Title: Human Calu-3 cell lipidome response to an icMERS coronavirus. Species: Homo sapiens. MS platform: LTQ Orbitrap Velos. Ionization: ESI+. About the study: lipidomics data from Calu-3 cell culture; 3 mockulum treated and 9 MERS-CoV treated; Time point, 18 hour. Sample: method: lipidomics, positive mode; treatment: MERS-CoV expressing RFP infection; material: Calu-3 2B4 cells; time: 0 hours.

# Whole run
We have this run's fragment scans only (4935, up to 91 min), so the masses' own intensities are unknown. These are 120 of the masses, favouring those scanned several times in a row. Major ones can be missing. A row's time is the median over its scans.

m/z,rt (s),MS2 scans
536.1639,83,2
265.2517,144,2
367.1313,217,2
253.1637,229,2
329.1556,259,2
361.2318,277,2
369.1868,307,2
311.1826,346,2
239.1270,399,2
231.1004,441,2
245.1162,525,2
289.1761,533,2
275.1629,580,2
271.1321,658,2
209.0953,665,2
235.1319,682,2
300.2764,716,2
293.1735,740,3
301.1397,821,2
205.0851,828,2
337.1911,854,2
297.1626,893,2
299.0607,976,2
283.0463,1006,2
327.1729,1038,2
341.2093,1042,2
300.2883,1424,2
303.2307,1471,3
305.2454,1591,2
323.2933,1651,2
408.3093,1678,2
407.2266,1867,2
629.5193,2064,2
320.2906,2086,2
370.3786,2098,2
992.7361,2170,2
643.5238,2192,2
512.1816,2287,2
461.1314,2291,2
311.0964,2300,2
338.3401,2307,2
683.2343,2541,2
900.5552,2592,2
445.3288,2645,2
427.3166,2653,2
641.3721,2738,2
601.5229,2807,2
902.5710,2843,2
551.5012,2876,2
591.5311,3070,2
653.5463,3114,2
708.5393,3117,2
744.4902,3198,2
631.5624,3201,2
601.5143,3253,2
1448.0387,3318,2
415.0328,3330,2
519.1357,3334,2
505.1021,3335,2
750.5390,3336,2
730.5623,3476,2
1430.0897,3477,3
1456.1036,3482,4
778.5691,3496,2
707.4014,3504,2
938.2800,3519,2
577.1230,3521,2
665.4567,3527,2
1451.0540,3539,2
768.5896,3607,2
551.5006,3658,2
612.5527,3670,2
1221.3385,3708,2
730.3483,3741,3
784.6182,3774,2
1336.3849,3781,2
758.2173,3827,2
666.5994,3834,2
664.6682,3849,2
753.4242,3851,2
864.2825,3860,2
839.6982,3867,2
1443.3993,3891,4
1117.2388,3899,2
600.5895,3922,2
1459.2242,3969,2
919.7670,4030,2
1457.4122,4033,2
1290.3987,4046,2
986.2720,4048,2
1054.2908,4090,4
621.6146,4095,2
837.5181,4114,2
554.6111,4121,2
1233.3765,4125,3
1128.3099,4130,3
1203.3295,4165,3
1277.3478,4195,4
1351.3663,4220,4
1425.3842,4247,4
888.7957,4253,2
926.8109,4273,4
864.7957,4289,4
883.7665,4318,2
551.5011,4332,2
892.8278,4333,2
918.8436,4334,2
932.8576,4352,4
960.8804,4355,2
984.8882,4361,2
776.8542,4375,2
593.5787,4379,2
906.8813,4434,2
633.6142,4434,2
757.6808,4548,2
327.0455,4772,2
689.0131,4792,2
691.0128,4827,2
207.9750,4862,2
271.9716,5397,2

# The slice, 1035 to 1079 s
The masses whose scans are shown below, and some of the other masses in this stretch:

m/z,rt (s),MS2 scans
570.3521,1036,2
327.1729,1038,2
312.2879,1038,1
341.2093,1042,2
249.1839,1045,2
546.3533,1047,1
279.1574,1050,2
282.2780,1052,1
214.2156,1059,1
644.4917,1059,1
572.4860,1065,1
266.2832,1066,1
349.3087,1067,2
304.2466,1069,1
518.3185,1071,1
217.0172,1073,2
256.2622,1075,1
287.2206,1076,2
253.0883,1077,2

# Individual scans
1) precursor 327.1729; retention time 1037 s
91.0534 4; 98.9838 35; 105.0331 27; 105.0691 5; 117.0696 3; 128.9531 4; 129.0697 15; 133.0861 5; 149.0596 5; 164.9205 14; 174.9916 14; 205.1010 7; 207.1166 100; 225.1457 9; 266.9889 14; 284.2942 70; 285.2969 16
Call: Best ion formula, uncertain: C24H23O+.

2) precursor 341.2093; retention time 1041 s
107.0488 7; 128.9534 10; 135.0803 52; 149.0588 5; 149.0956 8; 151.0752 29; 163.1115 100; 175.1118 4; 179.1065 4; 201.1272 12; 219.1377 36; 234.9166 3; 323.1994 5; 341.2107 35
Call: Composition C22H29O3+; not identified further.
Fragment ions: m/z 341.2107 C22H29O3+ (precursor); m/z 323.1994 C22H27O2+; m/z 219.1377 C14H19O2+; m/z 201.1272 C14H17O+; m/z 179.1065 C11H15O2+; m/z 175.1118 C12H15O+; m/z 163.1115 C11H15O+; m/z 151.0752 C9H11O2+; m/z 149.0956 C10H13O+; m/z 149.0588 C9H9O2+; m/z 135.0803 C9H11O+; m/z 107.0488 C7H7O+

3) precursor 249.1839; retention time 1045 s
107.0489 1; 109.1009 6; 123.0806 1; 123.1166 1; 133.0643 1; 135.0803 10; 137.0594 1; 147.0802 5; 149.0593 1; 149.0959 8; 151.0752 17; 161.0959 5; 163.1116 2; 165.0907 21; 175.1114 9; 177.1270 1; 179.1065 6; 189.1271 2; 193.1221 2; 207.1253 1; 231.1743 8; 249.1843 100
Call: Ion C16H25O2+, likely [M+H]+ of C16H24O2; structure open.
Fragment ions: m/z 249.1843 C16H25O2+ (precursor); m/z 231.1743 C16H23O+; m/z 193.1221 C12H17O2+; m/z 189.1271 C13H17O+; m/z 179.1065 C11H15O2+; m/z 177.1270 C12H17O+; m/z 175.1114 C12H15O+; m/z 165.0907 C10H13O2+; m/z 163.1116 C11H15O+; m/z 161.0959 C11H13O+; m/z 151.0752 C9H11O2+; m/z 149.0959 C10H13O+; m/z 149.0593 C9H9O2+; m/z 147.0802 C10H11O+; m/z 137.0594 C8H9O2+; m/z 135.0803 C9H11O+; m/z 109.1009 C8H13+

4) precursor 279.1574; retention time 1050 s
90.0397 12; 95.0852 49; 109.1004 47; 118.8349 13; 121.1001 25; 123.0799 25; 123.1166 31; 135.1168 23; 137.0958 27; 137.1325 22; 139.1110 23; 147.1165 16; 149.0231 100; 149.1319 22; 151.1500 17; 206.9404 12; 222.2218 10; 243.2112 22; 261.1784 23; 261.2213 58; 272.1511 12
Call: Ion C16H23O4+, likely [M+H]+ of C16H22O4; structure open.
Fragment ions: m/z 149.1319 C11H17+; m/z 149.0231 C8H5O3+; m/z 147.1165 C11H15+; m/z 139.1110 C9H15O+; m/z 137.1325 C10H17+; m/z 137.0958 C9H13O+; m/z 135.1168 C10H15+; m/z 123.1166 C9H15+; m/z 123.0799 C8H11O+; m/z 121.1001 C9H13+; m/z 109.1004 C8H13+; m/z 95.0852 C7H11+
Structure candidates for C16H22O4 [M+H]+, most likely first: 20% Dibutyl phthalate, CCCCOC(=O)c1ccccc1C(=O)OCCCC; 11% Diisobutyl phthalate, CC(C)COC(=O)c1ccccc1C(=O)OCC(C)C; 6% MEHP, CCCCC(CC)COC(=O)c1ccccc1C(=O)O; 4% Octyl hydrogen phthalate, CCCCCCCCOC(=O)c1ccccc1C(=O)O; 59% something else

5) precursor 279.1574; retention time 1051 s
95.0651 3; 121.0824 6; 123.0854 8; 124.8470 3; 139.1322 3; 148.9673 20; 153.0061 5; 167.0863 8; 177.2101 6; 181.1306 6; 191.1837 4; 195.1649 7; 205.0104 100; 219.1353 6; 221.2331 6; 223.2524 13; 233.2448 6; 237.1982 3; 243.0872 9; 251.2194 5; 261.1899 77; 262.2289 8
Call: Composition C16H23O4+; not identified further. A better scan would help confirm this. Some main peaks are unassigned, so the spectrum may be mixed.

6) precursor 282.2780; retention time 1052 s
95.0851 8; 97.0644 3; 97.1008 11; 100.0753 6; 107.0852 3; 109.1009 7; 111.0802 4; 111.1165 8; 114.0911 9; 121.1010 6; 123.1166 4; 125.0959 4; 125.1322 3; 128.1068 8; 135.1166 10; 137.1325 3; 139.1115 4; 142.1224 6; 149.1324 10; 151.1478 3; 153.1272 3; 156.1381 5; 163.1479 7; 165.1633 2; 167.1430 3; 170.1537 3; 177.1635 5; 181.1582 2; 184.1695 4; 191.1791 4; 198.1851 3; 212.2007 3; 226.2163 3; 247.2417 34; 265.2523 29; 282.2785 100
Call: FA 18:1 amide, C18H35NO, [M+H]+ (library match).
Fragment ions: m/z 282.2785 C18H36NO+ (precursor); m/z 265.2523 C18H33O+; m/z 247.2417 C18H31+; m/z 226.2163 C14H28NO+; m/z 212.2007 C13H26NO+; m/z 198.1851 C12H24NO+; m/z 184.1695 C11H22NO+; m/z 181.1582 C12H21O+; m/z 170.1537 C10H20NO+; m/z 167.1430 C11H19O+; m/z 165.1633 C12H21+; m/z 156.1381 C9H18NO+; m/z 153.1272 C10H17O+; m/z 151.1478 C11H19+; m/z 149.1324 C11H17+; m/z 142.1224 C8H16NO+; m/z 139.1115 C9H15O+; m/z 137.1325 C10H17+; m/z 135.1166 C10H15+; m/z 128.1068 C7H14NO+; m/z 125.1322 C9H17+; m/z 125.0959 C8H13O+; m/z 123.1166 C9H15+; m/z 121.1010 C9H13+; m/z 114.0911 C6H12NO+; m/z 111.1165 C8H15+; m/z 111.0802 C7H11O+; m/z 109.1009 C8H13+; m/z 107.0852 C8H11+; m/z 100.0753 C5H10NO+; m/z 97.1008 C7H13+; m/z 97.0644 C6H9O+; m/z 95.0851 C7H11+

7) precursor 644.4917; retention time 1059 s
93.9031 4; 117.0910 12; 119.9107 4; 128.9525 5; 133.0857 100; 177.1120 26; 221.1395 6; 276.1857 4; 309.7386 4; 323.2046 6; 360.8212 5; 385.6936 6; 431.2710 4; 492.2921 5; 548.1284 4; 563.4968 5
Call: Tentatively CCCCCCCCCCCCOCCOCCOCCOCCOCCOCCOCCOCCOCCOCCO or a related isomer (C32H66O11, [M+NH4]+). A better scan would help confirm this.
Fragment ions: m/z 323.2046 C15H31O7+; m/z 177.1120 C8H17O4+; m/z 133.0857 C6H13O3+; m/z 117.0910 C6H13O2+

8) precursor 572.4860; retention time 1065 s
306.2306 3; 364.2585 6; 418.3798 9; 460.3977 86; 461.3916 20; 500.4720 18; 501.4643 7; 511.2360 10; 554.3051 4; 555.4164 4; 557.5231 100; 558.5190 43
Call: Best ion formula, uncertain: C33H66NO6+. A better scan would help confirm this.

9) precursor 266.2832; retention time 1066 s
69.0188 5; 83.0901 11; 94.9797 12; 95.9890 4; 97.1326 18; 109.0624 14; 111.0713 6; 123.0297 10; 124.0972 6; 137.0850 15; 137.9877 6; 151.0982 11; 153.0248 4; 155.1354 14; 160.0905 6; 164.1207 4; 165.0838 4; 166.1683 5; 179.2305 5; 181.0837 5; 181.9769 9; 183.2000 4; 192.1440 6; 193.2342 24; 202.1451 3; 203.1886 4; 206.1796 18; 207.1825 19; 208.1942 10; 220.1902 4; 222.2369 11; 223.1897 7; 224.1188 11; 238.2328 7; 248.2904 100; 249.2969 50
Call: Best ion formula, uncertain: C18H36N+. Some main peaks are unassigned, so the spectrum may be mixed.

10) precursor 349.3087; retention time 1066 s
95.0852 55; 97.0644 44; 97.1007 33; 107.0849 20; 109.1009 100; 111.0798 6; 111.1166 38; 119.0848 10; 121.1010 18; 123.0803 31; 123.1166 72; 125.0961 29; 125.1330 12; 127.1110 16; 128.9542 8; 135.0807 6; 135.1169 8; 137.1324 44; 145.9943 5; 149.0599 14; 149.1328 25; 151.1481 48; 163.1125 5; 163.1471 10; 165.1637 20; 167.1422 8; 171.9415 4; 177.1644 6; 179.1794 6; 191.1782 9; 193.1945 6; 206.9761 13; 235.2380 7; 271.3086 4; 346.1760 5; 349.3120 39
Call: Composition C23H41O2+; not identified further.
Fragment ions: m/z 349.3120 C23H41O2+ (precursor); m/z 193.1945 C14H25+; m/z 191.1782 C14H23+; m/z 179.1794 C13H23+; m/z 177.1644 C13H21+; m/z 167.1422 C11H19O+; m/z 165.1637 C12H21+; m/z 163.1471 C12H19+; m/z 151.1481 C11H19+; m/z 149.1328 C11H17+; m/z 137.1324 C10H17+; m/z 135.1169 C10H15+; m/z 135.0807 C9H11O+; m/z 127.1110 C8H15O+; m/z 125.1330 C9H17+; m/z 125.0961 C8H13O+; m/z 123.1166 C9H15+; m/z 123.0803 C8H11O+; m/z 121.1010 C9H13+; m/z 119.0848 C9H11+; m/z 111.1166 C8H15+; m/z 111.0798 C7H11O+; m/z 109.1009 C8H13+; m/z 107.0849 C8H11+; m/z 97.1007 C7H13+; m/z 97.0644 C6H9O+; m/z 95.0852 C7H11+

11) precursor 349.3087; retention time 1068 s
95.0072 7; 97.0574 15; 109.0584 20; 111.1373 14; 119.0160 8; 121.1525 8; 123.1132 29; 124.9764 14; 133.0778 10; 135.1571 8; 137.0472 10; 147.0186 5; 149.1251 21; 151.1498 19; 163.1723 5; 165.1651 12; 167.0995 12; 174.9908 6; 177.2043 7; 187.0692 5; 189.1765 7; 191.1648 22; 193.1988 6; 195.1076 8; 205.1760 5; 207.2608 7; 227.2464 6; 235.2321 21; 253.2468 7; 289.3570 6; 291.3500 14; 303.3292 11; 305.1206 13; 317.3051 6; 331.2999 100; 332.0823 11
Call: Best ion formula, uncertain: C23H41O2+. Some main peaks are unassigned, so the spectrum may be mixed.

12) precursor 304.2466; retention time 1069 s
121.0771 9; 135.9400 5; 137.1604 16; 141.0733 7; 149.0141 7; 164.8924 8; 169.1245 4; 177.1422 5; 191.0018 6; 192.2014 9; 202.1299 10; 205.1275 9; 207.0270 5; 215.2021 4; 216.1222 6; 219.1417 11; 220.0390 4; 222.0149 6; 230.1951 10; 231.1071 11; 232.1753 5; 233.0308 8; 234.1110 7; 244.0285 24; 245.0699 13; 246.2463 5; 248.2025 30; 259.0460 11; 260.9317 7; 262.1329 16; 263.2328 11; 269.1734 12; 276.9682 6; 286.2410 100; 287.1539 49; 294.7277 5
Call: Best ion formula, uncertain: C16H34NO4+. A better scan would help confirm this. Some main peaks are unassigned, so the spectrum may be mixed.

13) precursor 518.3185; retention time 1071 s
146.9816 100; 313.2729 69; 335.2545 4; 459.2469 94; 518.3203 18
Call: Tentatively the lipid LPC 16:0 (C24H50NO7P, [M+Na]+).
Fragment ions: m/z 518.3203 C24H50NNaO7P+ (precursor); m/z 459.2469 C21H41NaO7P+; m/z 313.2729 C19H37O3+; m/z 146.9816 C2H5NaO4P+

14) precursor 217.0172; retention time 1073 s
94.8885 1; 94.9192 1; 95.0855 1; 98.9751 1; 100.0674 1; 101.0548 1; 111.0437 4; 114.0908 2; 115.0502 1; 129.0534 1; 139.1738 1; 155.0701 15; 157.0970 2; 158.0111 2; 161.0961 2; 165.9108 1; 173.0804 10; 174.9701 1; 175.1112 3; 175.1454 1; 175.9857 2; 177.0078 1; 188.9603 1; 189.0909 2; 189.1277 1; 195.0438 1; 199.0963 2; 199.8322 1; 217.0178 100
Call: Low-mass fragments fit 111.0437 C6H7O2+. No confident formula. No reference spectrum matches.

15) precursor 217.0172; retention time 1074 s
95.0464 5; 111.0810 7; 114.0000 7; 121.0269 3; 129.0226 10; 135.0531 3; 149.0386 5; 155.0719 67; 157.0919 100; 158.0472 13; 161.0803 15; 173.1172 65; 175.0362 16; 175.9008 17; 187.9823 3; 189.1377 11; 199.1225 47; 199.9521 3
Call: No confident formula. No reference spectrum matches.

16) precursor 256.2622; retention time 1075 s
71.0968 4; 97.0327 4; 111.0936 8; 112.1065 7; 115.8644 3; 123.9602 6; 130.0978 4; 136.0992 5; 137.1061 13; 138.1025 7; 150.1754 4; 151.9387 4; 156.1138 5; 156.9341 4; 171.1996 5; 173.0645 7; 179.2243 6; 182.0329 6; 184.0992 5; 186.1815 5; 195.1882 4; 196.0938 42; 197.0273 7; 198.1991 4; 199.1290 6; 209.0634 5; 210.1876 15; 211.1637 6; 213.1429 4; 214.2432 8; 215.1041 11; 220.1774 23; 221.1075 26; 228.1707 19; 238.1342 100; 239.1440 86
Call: Best ion formula, uncertain: C16H34NO+. Some main peaks are unassigned, so the spectrum may be mixed.

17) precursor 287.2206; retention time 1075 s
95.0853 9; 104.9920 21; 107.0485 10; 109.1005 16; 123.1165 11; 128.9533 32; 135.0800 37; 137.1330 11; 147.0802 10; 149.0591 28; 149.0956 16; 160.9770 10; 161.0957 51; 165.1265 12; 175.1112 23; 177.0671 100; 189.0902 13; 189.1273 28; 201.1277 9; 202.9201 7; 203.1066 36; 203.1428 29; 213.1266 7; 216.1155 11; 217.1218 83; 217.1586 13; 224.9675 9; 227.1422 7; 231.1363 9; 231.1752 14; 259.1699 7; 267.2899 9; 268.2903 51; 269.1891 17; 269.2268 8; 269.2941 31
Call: Best ion formula, uncertain: C16H31O4+. A better scan would help confirm this.

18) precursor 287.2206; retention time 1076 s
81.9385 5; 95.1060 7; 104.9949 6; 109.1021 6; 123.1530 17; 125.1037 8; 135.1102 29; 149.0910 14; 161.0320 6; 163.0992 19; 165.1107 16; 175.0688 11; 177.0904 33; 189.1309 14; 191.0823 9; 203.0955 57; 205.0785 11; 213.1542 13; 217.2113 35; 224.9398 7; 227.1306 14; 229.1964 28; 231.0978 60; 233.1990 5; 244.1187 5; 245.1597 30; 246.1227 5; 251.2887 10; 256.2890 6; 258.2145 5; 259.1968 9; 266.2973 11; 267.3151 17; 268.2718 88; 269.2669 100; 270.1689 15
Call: Best ion formula, uncertain: C16H31O4+. A better scan would help confirm this. Some main peaks are unassigned, so the spectrum may be mixed.

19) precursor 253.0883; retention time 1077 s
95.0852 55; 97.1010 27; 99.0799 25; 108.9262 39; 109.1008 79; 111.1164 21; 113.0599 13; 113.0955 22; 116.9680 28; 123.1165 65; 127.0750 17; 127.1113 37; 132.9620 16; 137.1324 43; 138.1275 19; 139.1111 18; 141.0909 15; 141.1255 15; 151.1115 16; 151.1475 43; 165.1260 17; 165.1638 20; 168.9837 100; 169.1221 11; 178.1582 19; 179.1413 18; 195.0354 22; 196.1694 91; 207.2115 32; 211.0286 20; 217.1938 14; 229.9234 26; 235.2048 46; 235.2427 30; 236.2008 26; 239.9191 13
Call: Low-mass fragments fit 151.1115 C10H15O+, 141.0909 C8H13O2+, 127.0750 C7H11O2+, 123.1165 C9H15+, 113.0599 C6H9O2+, 111.1164 C8H15+, 109.1008 C8H13+, 97.1010 C7H13+, 95.0852 C7H11+. No confident formula. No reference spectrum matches.

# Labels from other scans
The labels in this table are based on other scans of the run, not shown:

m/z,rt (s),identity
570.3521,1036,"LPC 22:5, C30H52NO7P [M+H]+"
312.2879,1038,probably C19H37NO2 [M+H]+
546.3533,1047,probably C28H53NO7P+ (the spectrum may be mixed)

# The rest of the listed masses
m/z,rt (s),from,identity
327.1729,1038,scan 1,tentatively C24H23O+
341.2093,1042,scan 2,C22H29O3+
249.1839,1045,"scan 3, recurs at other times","probably C16H24O2 [M+H]+ (perhaps background, or a peak's tail)"
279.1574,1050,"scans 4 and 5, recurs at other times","probably C16H22O4 [M+H]+ (perhaps background, or a peak's tail)"
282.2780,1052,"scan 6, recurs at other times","putatively FA 18:1 amide, C18H35NO [M+H]+, usually a lab contaminant (perhaps background, or a peak's tail)"
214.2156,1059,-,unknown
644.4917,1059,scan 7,"tentatively CCCCCCCCCCCCOCCOCCOCCOCCOCCOCCOCCOCCOCCOCCO or an isomer, C32H66O11 [M+NH4]+, usually a lab contaminant"
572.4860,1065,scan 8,tentatively C33H66NO6+
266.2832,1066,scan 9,tentatively C18H36N+ (the spectrum may be mixed)
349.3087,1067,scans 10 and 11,C23H41O2+
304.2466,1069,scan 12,tentatively C16H34NO4+ (the spectrum may be mixed)
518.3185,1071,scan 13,"tentatively LPC 16:0, C24H50NO7P [M+Na]+"
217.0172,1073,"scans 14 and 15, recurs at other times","unknown (perhaps background, or a peak's tail)"
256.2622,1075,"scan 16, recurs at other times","tentatively C16H34NO+ (the spectrum may be mixed) (perhaps background, or a peak's tail)"
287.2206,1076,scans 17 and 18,tentatively C16H31O4+
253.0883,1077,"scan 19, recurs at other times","unknown (perhaps background, or a peak's tail)"